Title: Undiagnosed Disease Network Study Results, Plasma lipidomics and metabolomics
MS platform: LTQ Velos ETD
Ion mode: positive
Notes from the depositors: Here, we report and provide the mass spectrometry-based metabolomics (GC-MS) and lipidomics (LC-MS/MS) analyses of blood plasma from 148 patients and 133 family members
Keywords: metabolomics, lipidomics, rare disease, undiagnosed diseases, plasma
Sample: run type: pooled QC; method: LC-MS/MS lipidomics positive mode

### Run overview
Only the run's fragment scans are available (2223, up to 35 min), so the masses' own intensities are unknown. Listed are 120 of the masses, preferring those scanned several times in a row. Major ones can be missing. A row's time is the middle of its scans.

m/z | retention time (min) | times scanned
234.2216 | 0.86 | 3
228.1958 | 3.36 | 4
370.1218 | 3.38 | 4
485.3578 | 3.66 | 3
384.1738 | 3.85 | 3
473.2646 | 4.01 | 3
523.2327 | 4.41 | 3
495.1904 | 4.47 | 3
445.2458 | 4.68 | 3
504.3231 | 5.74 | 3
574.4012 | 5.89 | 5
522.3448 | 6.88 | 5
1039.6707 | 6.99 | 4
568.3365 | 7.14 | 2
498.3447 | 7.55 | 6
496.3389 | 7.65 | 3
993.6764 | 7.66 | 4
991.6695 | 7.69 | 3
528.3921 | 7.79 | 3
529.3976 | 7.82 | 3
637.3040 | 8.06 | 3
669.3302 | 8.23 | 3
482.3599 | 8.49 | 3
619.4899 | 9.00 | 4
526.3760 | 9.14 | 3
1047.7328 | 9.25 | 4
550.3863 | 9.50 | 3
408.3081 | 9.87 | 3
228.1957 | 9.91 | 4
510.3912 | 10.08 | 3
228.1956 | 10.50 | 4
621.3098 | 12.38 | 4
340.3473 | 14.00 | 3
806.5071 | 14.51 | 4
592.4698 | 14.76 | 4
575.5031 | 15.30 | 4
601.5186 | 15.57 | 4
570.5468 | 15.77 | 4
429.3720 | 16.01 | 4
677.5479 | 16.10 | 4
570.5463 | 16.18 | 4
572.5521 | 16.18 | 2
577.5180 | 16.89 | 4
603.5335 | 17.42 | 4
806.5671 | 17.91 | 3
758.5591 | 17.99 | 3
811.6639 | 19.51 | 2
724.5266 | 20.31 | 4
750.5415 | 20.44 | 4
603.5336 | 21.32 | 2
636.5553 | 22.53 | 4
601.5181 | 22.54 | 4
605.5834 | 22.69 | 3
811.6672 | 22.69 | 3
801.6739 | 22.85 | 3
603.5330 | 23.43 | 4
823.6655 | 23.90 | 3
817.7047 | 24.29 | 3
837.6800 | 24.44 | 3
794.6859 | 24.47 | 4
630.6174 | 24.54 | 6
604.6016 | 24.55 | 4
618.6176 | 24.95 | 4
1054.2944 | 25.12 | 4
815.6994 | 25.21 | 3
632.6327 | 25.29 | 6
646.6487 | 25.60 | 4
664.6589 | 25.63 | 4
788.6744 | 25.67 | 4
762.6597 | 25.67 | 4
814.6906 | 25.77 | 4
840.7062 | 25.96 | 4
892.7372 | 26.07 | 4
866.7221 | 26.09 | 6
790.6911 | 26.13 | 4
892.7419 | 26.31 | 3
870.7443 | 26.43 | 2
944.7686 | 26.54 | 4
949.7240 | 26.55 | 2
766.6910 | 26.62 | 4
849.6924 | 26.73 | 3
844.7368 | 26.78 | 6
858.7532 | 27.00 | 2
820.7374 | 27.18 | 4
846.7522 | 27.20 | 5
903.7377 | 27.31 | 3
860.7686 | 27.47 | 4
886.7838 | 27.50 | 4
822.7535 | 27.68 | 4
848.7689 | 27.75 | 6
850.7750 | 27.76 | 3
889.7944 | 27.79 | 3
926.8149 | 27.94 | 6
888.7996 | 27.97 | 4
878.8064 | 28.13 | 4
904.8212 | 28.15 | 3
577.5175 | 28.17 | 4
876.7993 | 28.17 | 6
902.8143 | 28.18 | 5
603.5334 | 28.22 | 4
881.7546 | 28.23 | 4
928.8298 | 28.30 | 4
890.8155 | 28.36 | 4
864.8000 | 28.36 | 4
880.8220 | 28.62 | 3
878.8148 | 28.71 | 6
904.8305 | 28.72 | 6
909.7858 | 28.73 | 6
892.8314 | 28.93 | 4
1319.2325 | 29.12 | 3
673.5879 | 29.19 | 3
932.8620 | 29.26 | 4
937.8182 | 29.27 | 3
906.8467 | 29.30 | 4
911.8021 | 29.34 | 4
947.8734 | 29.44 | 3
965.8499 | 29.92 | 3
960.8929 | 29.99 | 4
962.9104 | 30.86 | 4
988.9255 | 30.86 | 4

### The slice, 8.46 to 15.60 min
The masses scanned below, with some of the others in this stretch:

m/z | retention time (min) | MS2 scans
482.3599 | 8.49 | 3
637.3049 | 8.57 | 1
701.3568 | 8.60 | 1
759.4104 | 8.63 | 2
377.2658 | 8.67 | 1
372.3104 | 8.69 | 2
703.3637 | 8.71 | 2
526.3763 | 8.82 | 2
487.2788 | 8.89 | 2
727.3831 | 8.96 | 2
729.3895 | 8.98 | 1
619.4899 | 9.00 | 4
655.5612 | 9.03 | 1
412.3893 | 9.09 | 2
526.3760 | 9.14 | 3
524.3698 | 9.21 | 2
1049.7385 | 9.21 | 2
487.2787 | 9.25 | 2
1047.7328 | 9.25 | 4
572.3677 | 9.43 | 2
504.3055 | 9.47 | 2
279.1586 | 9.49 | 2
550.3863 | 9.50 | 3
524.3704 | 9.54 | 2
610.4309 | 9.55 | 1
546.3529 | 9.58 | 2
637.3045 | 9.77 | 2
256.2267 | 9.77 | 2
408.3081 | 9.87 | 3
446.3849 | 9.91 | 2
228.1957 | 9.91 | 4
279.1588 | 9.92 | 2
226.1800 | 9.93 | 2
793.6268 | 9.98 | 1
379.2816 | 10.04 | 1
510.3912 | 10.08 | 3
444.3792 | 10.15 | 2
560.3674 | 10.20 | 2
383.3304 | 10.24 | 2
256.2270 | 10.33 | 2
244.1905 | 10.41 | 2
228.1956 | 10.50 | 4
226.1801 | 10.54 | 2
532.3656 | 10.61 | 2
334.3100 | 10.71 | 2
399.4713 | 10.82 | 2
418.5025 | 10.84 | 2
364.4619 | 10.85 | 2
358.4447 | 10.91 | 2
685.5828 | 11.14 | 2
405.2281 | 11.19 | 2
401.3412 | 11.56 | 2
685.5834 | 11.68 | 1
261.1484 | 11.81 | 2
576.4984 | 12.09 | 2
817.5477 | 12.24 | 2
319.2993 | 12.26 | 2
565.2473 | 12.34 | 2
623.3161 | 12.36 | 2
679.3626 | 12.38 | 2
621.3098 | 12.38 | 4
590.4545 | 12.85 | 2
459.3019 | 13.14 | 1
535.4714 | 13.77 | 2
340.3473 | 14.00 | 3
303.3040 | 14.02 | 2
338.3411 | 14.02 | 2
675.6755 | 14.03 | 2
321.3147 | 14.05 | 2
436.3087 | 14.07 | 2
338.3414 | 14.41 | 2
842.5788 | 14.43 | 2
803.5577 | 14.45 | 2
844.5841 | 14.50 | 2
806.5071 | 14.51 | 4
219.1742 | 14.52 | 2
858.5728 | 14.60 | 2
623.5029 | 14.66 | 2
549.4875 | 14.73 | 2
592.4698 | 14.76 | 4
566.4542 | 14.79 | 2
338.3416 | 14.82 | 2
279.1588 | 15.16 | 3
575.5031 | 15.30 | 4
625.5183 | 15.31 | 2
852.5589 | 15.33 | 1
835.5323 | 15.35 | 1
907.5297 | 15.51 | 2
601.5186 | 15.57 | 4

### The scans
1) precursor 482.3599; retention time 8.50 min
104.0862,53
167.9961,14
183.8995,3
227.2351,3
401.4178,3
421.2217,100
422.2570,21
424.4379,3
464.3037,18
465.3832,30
Composition C24H53NO6P+; not identified further. A better scan would help confirm this. Much of the strong signal is not assigned to this ion.

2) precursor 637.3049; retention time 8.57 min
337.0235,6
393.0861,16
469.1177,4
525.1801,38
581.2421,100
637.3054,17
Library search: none. Candidate ion formulas, none certain: C28H46N4NaO11+ 0.30. Losses from the precursor: C4H8 to 581.2421.

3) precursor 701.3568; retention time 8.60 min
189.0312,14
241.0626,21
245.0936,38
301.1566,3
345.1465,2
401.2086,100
Best ion formula, uncertain: C35H59O10P2+.
Peaks: m/z 401.2086 C20H34O6P+ | m/z 245.0936 C11H18O4P+ | m/z 241.0626 C11H14O4P+ | m/z 189.0312 C7H10O4P+

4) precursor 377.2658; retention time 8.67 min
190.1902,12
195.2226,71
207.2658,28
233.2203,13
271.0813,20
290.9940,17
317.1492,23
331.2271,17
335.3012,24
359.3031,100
Composition C21H38NaO4+; not identified further. This ion alone may not settle the call.

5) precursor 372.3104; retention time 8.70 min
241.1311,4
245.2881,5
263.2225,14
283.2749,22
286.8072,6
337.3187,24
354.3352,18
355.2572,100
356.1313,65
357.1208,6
Best ion formula, uncertain: C21H42NO4+. Much of the strong signal is not assigned to this ion.

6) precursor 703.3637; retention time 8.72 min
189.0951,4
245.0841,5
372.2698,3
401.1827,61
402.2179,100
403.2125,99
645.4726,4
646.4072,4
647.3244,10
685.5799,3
Best ion formula, uncertain: C35H59O10P2+. The selected precursor is its M+2 isotope peak.

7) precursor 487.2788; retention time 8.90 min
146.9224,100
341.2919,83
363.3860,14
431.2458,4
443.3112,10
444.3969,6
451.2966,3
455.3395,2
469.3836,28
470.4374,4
Best ion formula, uncertain: C23H45NaO7P+. A better scan would help confirm this. Much of the strong signal is not assigned to this ion.

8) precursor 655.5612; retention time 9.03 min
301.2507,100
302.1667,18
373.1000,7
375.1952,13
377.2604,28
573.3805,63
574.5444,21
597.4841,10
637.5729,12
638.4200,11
Best ion formula, uncertain: C38H75N2O6+. A better scan would help confirm this.

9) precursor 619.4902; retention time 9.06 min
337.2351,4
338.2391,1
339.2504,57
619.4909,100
Best ion formula, uncertain: C36H68NaO6+. A better scan would help confirm this.
Peaks: m/z 619.4909 C36H68NaO6+ precursor | m/z 339.2504 C18H36NaO4+ | m/z 337.2351 C18H34NaO4+

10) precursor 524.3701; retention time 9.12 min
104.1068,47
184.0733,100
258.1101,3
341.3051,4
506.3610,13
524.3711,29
Level 3: LPC 18:0 | C26H54NO7P | [M+H]+.
Peaks: m/z 524.3711 C26H55NO7P+ precursor | m/z 506.3610 C26H53NO6P+ (loss of H2O) | m/z 184.0733 C5H15NO4P+ | m/z 104.1068 C5H14NO+

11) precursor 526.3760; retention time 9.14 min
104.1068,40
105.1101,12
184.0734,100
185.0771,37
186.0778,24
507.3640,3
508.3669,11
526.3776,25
Best ion formula, uncertain: C26H55NO7P+. The selected precursor is its M+2 isotope peak.

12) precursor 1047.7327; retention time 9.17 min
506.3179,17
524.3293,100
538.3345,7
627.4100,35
Appears at about the same time as scan 10, and the two masses fit one molecule, C26H54NO7P, as [M+H]+ there and [2M+H]+ here. So this ion is probably C52H109N2O14P2+.

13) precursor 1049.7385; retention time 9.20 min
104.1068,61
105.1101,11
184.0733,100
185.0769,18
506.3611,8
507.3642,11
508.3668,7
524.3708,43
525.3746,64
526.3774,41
Composition C52H109N2O14P2+; not identified further. The selected precursor is its M+2 isotope peak.

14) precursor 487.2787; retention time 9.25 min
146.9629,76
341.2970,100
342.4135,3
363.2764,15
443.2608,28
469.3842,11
Best ion formula, uncertain: C23H45NaO7P+. A better scan would help confirm this.

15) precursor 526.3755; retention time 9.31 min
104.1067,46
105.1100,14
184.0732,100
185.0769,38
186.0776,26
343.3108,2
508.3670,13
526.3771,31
Best ion formula, uncertain: C26H55NO7P+. The selected precursor is its M+2 isotope peak.

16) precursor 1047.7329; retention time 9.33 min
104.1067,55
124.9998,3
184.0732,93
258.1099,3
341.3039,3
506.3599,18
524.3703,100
This mass peaks at the same time as that of scan 10, and together they fit one molecule, C26H54NO7P, as [M+H]+ there and [2M+H]+ here. That would make the ion C52H109N2O14P2+.
Peaks: m/z 506.3599 C26H53NO6P+ | m/z 184.0732 C5H15NO4P+ | m/z 104.1067 C5H14NO+

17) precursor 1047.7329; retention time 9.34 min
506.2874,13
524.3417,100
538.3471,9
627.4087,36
This mass peaks at the same time as that of scan 10, and together they fit one molecule, C26H54NO7P, as [M+H]+ there and [2M+H]+ here. So this ion is probably C52H109N2O14P2+.

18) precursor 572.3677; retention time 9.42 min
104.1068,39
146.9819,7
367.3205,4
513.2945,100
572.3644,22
Likely formula C28H56NO7P ([M+Na]+, ion C28H56NNaO7P+). Likely class: Glycerophospholipids.
Peaks: m/z 572.3644 C28H56NNaO7P+ precursor | m/z 513.2945 C25H47NaO7P+ (loss of C3H9N) | m/z 146.9819 C2H5NaO4P+ | m/z 104.1068 C5H14NO+

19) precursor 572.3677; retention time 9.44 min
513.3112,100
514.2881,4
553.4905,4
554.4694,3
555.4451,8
Composition C28H56NNaO7P+; not identified further. A better scan would help confirm this. Much of the strong signal is not assigned to this ion.

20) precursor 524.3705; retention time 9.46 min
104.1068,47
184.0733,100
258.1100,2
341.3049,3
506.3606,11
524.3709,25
lysophosphatidylcholine; LPC 18:0; C26H54NO7P; [M+H]+.
Peaks: m/z 524.3709 C26H55NO7P+ precursor | m/z 506.3606 C26H53NO6P+ (loss of H2O) | m/z 184.0733 C5H15NO4P+ | m/z 104.1068 C5H14NO+

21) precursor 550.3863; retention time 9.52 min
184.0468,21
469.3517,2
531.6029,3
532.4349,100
Comes out with scan 18, and the two masses fit one molecule, C28H56NO7P, as [M+Na]+ there and [M+H]+ here. That would make the ion C28H57NO7P+.

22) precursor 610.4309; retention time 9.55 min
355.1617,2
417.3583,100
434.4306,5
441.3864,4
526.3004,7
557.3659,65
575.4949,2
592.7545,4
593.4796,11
Likely formula C34H56O8 ([M+NH4]+, ion C34H60NO8+). Likely class: Prenol lipids. A better scan would help confirm this.
Peaks: m/z 417.3583 C24H49O5+
Chance of each structure for C34H56O8 [M+NH4]+: Cc1c(OC2OC(C(=O)O)C(O)C(O)C2O)cc2c(c1C)OC(C)(CCCC(C)CCCC(C)CCCC(C)C)CC2 (in silico) (0.16) | Cc1cc(OC2OC(C(=O)O)C(O)C(O)C2O)c(C)c2c1OC(C)(CCCC(C)CCCC(C)CCCC(C)C)CC2 (in silico) (0.03) | not listed (0.81)

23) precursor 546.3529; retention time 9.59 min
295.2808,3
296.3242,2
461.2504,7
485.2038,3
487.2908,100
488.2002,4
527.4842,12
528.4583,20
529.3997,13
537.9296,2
Appears at about the same time as scan 20, and the two masses fit one molecule, C26H54NO7P, as [M+H]+ there and [M+Na]+ here. The ion is then C26H54NNaO7P+.

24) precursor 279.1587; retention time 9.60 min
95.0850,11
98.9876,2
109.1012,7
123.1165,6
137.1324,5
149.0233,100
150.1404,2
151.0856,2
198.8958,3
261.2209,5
Tentatively Dibutyl phthalate, CCCCOC(=O)c1ccccc1C(=O)OCCCC or a related isomer (C16H22O4, [M+H]+). Likely class: Benzene and substituted derivatives.
Peaks: m/z 149.0233 C8H5O3+ | m/z 137.1324 C10H17+ | m/z 123.1165 C9H15+ | m/z 109.1012 C8H13+ | m/z 95.0850 C7H11+

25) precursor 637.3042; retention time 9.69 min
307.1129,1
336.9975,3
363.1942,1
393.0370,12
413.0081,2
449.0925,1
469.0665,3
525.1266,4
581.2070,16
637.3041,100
Best ion formula, uncertain: C33H51O8P2+. A better scan would help confirm this.

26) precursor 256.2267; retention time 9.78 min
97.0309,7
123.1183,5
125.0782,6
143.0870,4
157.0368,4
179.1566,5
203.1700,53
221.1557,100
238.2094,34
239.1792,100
Best ion formula, uncertain: C15H30NO2+. Much of the strong signal is not assigned to this ion.

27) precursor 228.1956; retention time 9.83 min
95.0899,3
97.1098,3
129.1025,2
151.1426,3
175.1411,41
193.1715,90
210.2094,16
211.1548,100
Best ion formula, uncertain: C13H26NO2+. A better scan would help confirm this. Much of the strong signal is not assigned to this ion.

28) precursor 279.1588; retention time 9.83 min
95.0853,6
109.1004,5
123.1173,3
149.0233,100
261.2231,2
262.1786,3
Tentatively Dibutyl phthalate, CCCCOC(=O)c1ccccc1C(=O)OCCCC or a related isomer (C16H22O4, [M+H]+).
Peaks: m/z 149.0233 C8H5O3+ | m/z 109.1004 C8H13+ | m/z 95.0853 C7H11+

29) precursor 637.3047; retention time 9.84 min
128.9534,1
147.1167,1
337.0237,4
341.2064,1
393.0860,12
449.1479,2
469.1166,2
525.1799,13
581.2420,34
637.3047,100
[M+H]+ of C33H50O8P2; best candidate, uncertain: CC(C)(C)c1ccc(OP2(=O)OCC3(CO2)COP(=O)(Oc2ccc(C(C)(C)C)cc2C(C)(C)C)OC3)c(C(C)(C)C)c1. A better scan would help confirm this.
Peaks: m/z 637.3047 C33H51O8P2+ precursor | m/z 581.2420 C29H43O8P2+ (loss of C4H8) | m/z 525.1799 C25H35O8P2+ | m/z 469.1166 C21H27O8P2+ | m/z 449.1479 C19H31O8P2+ | m/z 393.0860 C15H23O8P2+ | m/z 337.0237 C11H15O8P2+
Chance of each structure for C33H50O8P2 [M+H]+: CC(C)(C)c1ccc(OP2(=O)OCC3(CO2)COP(=O)(Oc2ccc(C(C)(C)C)cc2C(C)(C)C)OC3)c(C(C)(C)C)c1 (0.59) | not listed (0.41)

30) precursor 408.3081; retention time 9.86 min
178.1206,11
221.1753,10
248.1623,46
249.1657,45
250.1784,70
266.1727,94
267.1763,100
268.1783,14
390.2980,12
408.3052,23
Best ion formula, uncertain: C22H43NNaO4+. This ion alone may not settle the call.
Peaks: m/z 408.3052 C22H43NNaO4+ precursor | m/z 390.2980 C22H41NNaO3+ (loss of H2O) | m/z 266.1727 C13H25NNaO3+ | m/z 250.1784 C13H25NNaO2+ | m/z 248.1623 C13H23NNaO2+ | m/z 221.1753 C11H25O4+ | m/z 178.1206 C9H17NNaO+

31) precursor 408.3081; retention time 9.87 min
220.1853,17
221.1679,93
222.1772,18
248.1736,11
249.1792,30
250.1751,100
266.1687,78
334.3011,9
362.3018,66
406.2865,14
Best ion formula, uncertain: C22H43NNaO4+. This ion alone may not settle the call. Much of the strong signal is not assigned to this ion.

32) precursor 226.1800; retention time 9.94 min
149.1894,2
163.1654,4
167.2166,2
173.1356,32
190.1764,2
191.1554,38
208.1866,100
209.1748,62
Composition C13H24NO2+; not identified further. A better scan would help confirm this. Much of the strong signal is not assigned to this ion.

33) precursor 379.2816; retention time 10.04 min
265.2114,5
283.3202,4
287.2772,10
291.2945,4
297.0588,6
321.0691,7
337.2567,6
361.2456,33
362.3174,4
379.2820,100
Composition C21H40NaO4+; not identified further. This ion alone may not settle the call.

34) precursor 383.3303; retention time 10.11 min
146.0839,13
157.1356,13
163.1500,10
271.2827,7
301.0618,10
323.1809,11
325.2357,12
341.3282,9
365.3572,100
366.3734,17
Best ion formula, uncertain: C27H43O+. A better scan would help confirm this. Much of the strong signal is not assigned to this ion.

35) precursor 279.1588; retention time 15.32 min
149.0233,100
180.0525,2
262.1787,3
Likely formula C16H22O4 ([M+H]+, ion C16H23O4+).
Peaks: m/z 149.0233 C8H5O3+
Chance of each structure for C16H22O4 [M+H]+: Dibutyl phthalate, CCCCOC(=O)c1ccccc1C(=O)OCCCC (0.27) | Diisobutyl phthalate, CC(C)COC(=O)c1ccccc1C(=O)OCC(C)C (0.09) | Octyl hydrogen phthalate, CCCCCCCCOC(=O)c1ccccc1C(=O)O (0.07) | not listed (0.57)

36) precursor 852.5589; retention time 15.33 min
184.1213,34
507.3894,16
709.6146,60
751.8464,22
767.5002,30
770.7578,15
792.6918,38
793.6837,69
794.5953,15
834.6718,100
Best ion formula, uncertain: C43H83NO13P+. This ion alone may not settle the call. Much of the strong signal is not assigned to this ion.

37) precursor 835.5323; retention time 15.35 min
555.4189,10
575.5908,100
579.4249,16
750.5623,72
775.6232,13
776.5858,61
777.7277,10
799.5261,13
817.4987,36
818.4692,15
Best ion formula, uncertain: C43H80O13P+. A better scan would help confirm this. Much of the strong signal is not assigned to this ion.

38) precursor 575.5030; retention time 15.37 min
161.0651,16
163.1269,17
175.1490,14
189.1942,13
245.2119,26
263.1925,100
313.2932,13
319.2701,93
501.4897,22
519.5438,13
Best ion formula, uncertain: C37H67O4+. A better scan would help confirm this.

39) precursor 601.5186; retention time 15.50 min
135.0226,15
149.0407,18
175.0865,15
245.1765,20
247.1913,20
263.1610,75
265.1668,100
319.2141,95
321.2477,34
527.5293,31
Best ion formula, uncertain: C39H69O4+. A better scan would help confirm this. Much of the strong signal is not assigned to this ion.

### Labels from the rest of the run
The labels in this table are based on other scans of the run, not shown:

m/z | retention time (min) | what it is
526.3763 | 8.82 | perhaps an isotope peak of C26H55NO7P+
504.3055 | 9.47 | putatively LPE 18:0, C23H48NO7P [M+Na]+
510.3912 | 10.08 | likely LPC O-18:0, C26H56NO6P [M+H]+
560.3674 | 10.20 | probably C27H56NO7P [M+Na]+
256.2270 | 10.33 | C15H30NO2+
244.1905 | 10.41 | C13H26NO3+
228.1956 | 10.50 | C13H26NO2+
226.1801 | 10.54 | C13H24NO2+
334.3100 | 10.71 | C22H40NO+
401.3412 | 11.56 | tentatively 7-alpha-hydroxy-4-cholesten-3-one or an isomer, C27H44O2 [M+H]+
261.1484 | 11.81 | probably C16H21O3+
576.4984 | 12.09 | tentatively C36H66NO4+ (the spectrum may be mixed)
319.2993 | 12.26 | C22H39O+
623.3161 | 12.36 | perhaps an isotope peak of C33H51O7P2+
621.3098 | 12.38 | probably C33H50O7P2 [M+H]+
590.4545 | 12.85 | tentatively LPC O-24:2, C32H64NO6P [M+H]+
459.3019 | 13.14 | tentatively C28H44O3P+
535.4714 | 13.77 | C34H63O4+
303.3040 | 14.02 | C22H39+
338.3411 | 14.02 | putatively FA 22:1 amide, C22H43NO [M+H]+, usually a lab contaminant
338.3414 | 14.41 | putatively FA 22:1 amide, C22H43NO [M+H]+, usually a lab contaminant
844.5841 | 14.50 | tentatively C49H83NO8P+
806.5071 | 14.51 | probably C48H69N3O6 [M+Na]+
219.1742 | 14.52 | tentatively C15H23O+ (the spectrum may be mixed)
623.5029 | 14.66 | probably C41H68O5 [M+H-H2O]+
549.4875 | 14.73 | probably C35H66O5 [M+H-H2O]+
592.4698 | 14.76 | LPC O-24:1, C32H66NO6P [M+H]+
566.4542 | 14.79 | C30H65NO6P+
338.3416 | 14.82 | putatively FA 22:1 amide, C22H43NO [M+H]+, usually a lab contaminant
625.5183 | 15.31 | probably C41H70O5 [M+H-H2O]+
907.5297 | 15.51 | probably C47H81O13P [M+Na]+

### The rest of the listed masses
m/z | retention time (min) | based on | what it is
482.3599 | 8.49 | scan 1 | probably C24H53NO6P+ (the spectrum may be mixed)
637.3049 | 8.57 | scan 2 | unlabelled
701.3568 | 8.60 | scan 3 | tentatively C35H59O10P2+
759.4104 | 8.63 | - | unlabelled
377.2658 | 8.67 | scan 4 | probably C21H38NaO4+
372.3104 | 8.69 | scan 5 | tentatively C21H42NO4+ (the spectrum may be mixed)
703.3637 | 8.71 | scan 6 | perhaps an isotope peak of C35H59O10P2+
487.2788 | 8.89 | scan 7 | tentatively C23H45NaO7P+ (the spectrum may be mixed)
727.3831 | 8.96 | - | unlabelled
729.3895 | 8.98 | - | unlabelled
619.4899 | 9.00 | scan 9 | tentatively C36H68NaO6+
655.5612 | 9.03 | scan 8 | tentatively C38H75N2O6+
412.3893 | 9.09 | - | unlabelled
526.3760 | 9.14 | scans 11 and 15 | perhaps an isotope peak of C26H55NO7P+
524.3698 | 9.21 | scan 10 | LPC 18:0, C26H54NO7P [M+H]+
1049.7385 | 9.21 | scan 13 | perhaps an isotope peak of C52H109N2O14P2+
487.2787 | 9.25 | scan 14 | tentatively C23H45NaO7P+
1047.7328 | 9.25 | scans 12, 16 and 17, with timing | probably [2M+H]+ of the molecule that gives 524.3698 (LPC 18:0)
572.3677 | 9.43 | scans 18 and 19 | probably C28H56NO7P [M+Na]+
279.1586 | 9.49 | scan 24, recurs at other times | tentatively Dibutyl phthalate or an isomer, C16H22O4 [M+H]+, usually a lab contaminant (perhaps background, or a peak's tail)
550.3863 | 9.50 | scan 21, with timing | probably [M+H]+ of the molecule that gives 572.3677 (C28H56NO7P)
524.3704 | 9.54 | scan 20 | LPC 18:0, C26H54NO7P [M+H]+
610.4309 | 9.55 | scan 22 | probably C34H56O8 [M+NH4]+
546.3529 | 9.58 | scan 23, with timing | probably [M+Na]+ of the molecule that gives 524.3704 (LPC 18:0)
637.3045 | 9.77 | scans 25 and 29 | tentatively CC(C)(C)c1ccc(OP2(=O)OCC3(CO2)COP(=O)(Oc2ccc(C(C)(C)C)cc2C(C)(C)C)OC3)c(C(C)(C)C)c1, C33H50O8P2 [M+H]+, usually a lab contaminant
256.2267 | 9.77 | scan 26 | tentatively C15H30NO2+ (the spectrum may be mixed)
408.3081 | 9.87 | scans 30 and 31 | tentatively C22H43NNaO4+
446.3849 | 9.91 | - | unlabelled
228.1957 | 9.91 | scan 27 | tentatively C13H26NO2+ (the spectrum may be mixed)
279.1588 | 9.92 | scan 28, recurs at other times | tentatively Dibutyl phthalate or an isomer, C16H22O4 [M+H]+, usually a lab contaminant (perhaps background, or a peak's tail)
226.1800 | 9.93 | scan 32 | probably C13H24NO2+ (the spectrum may be mixed)
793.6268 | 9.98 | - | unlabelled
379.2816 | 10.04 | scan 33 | probably C21H40NaO4+
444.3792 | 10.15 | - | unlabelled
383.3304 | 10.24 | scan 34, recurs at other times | tentatively C27H43O+ (the spectrum may be mixed) (perhaps background, or a peak's tail)
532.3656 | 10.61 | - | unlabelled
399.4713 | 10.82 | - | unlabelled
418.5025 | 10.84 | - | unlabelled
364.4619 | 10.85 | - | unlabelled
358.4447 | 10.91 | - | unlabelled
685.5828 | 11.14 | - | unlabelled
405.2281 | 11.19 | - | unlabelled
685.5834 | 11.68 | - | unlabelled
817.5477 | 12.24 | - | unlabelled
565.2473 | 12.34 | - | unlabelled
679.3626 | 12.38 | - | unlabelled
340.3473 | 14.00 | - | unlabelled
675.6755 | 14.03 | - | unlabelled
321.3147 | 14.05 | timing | probably [M+H-NH3]+ of the molecule that gives 338.3411 (putatively FA 22:1 amide), usually a lab contaminant
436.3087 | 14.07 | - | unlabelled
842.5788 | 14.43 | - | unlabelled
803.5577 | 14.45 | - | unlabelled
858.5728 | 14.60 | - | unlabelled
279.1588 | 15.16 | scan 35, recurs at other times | probably C16H22O4 [M+H]+ (perhaps background, or a peak's tail)
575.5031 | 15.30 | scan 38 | tentatively C37H67O4+
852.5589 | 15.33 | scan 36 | tentatively C43H83NO13P+ (the spectrum may be mixed)
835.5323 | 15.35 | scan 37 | tentatively C43H80O13P+ (the spectrum may be mixed)
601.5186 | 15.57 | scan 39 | tentatively C39H69O4+ (the spectrum may be mixed)

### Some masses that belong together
- At 9.21 min, 2 masses probably come from one molecule, LPC 18:0 (C26H54NO7P): 524.3698 [M+H]+ and 1047.7328 [2M+H]+.
- At 9.43 min, 2 masses probably come from one molecule, C28H56NO7P: 572.3677 [M+Na]+ and 550.3863 [M+H]+.
- At 9.54 min, 2 masses probably come from one molecule, LPC 18:0 (C26H54NO7P): 524.3704 [M+H]+ and 546.3529 [M+Na]+.
- At 14.02 min, 2 masses probably come from one molecule, putatively FA 22:1 amide (C22H43NO), usually a lab contaminant: 338.3411 [M+H]+ and 321.3147 [M+H-NH3]+.